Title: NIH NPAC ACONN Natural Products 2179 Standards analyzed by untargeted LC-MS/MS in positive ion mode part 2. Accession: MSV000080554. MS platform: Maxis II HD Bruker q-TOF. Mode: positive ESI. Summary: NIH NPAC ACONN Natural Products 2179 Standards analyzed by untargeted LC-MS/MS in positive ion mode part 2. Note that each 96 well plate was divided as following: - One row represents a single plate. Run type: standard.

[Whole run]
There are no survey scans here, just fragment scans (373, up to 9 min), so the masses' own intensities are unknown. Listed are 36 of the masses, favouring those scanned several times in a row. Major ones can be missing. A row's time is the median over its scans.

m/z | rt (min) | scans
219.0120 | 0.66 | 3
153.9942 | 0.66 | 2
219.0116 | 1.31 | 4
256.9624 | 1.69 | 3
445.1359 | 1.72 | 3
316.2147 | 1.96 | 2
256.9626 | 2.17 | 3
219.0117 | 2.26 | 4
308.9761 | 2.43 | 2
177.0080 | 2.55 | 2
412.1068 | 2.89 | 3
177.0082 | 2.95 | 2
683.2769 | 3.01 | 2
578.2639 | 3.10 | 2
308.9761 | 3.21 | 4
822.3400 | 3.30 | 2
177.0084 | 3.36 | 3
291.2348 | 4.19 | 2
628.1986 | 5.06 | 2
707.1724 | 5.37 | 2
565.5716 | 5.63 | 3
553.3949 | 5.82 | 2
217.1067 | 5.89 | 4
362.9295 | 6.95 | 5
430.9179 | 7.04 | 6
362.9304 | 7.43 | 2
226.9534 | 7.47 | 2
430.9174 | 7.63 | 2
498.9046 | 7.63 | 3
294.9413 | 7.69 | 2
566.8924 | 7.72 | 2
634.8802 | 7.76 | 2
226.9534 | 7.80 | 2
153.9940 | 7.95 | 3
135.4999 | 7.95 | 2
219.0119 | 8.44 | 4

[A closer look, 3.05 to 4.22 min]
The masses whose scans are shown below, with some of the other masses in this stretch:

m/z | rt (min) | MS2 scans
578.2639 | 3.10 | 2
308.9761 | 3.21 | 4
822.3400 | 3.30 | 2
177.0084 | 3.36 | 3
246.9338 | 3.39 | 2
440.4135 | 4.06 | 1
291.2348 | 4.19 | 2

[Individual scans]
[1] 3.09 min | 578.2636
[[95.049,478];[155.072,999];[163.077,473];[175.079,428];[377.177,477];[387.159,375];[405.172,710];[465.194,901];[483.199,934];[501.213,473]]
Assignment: The ion is C29H40NO11+. (p = 0.98)

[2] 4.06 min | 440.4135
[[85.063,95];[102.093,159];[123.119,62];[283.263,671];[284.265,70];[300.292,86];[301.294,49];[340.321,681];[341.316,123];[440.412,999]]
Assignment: Likely formula C27H53NO3 ([M+H]+, ion C27H54NO3+). (p = 0.93).
Structure candidates for C27H53NO3 [M+H]+, most likely first: CCCCCCCCCCCCCCCC(=O)OCCN1C(C)(C)CC(O)CC1(C)C (in silico) (20%); something else (80%)

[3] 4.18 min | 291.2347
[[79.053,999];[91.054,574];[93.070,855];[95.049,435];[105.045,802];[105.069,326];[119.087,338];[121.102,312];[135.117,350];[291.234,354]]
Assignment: The ion is C19H31O2+. (p = 0.93).
Structure candidates for C19H30O2 [M+H]+, most likely first: androst-5-en-3beta,17beta-diol, CC12CCC(O)CC1=CCC1C2CCC2(C)C(O)CCC12 (10%); something else (90%)

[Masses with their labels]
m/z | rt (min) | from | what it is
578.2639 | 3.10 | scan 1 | C29H40NO11+
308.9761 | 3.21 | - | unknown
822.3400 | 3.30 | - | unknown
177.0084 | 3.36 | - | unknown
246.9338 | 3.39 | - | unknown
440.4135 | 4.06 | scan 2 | probably C27H53NO3 [M+H]+
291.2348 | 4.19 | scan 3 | C19H31O2+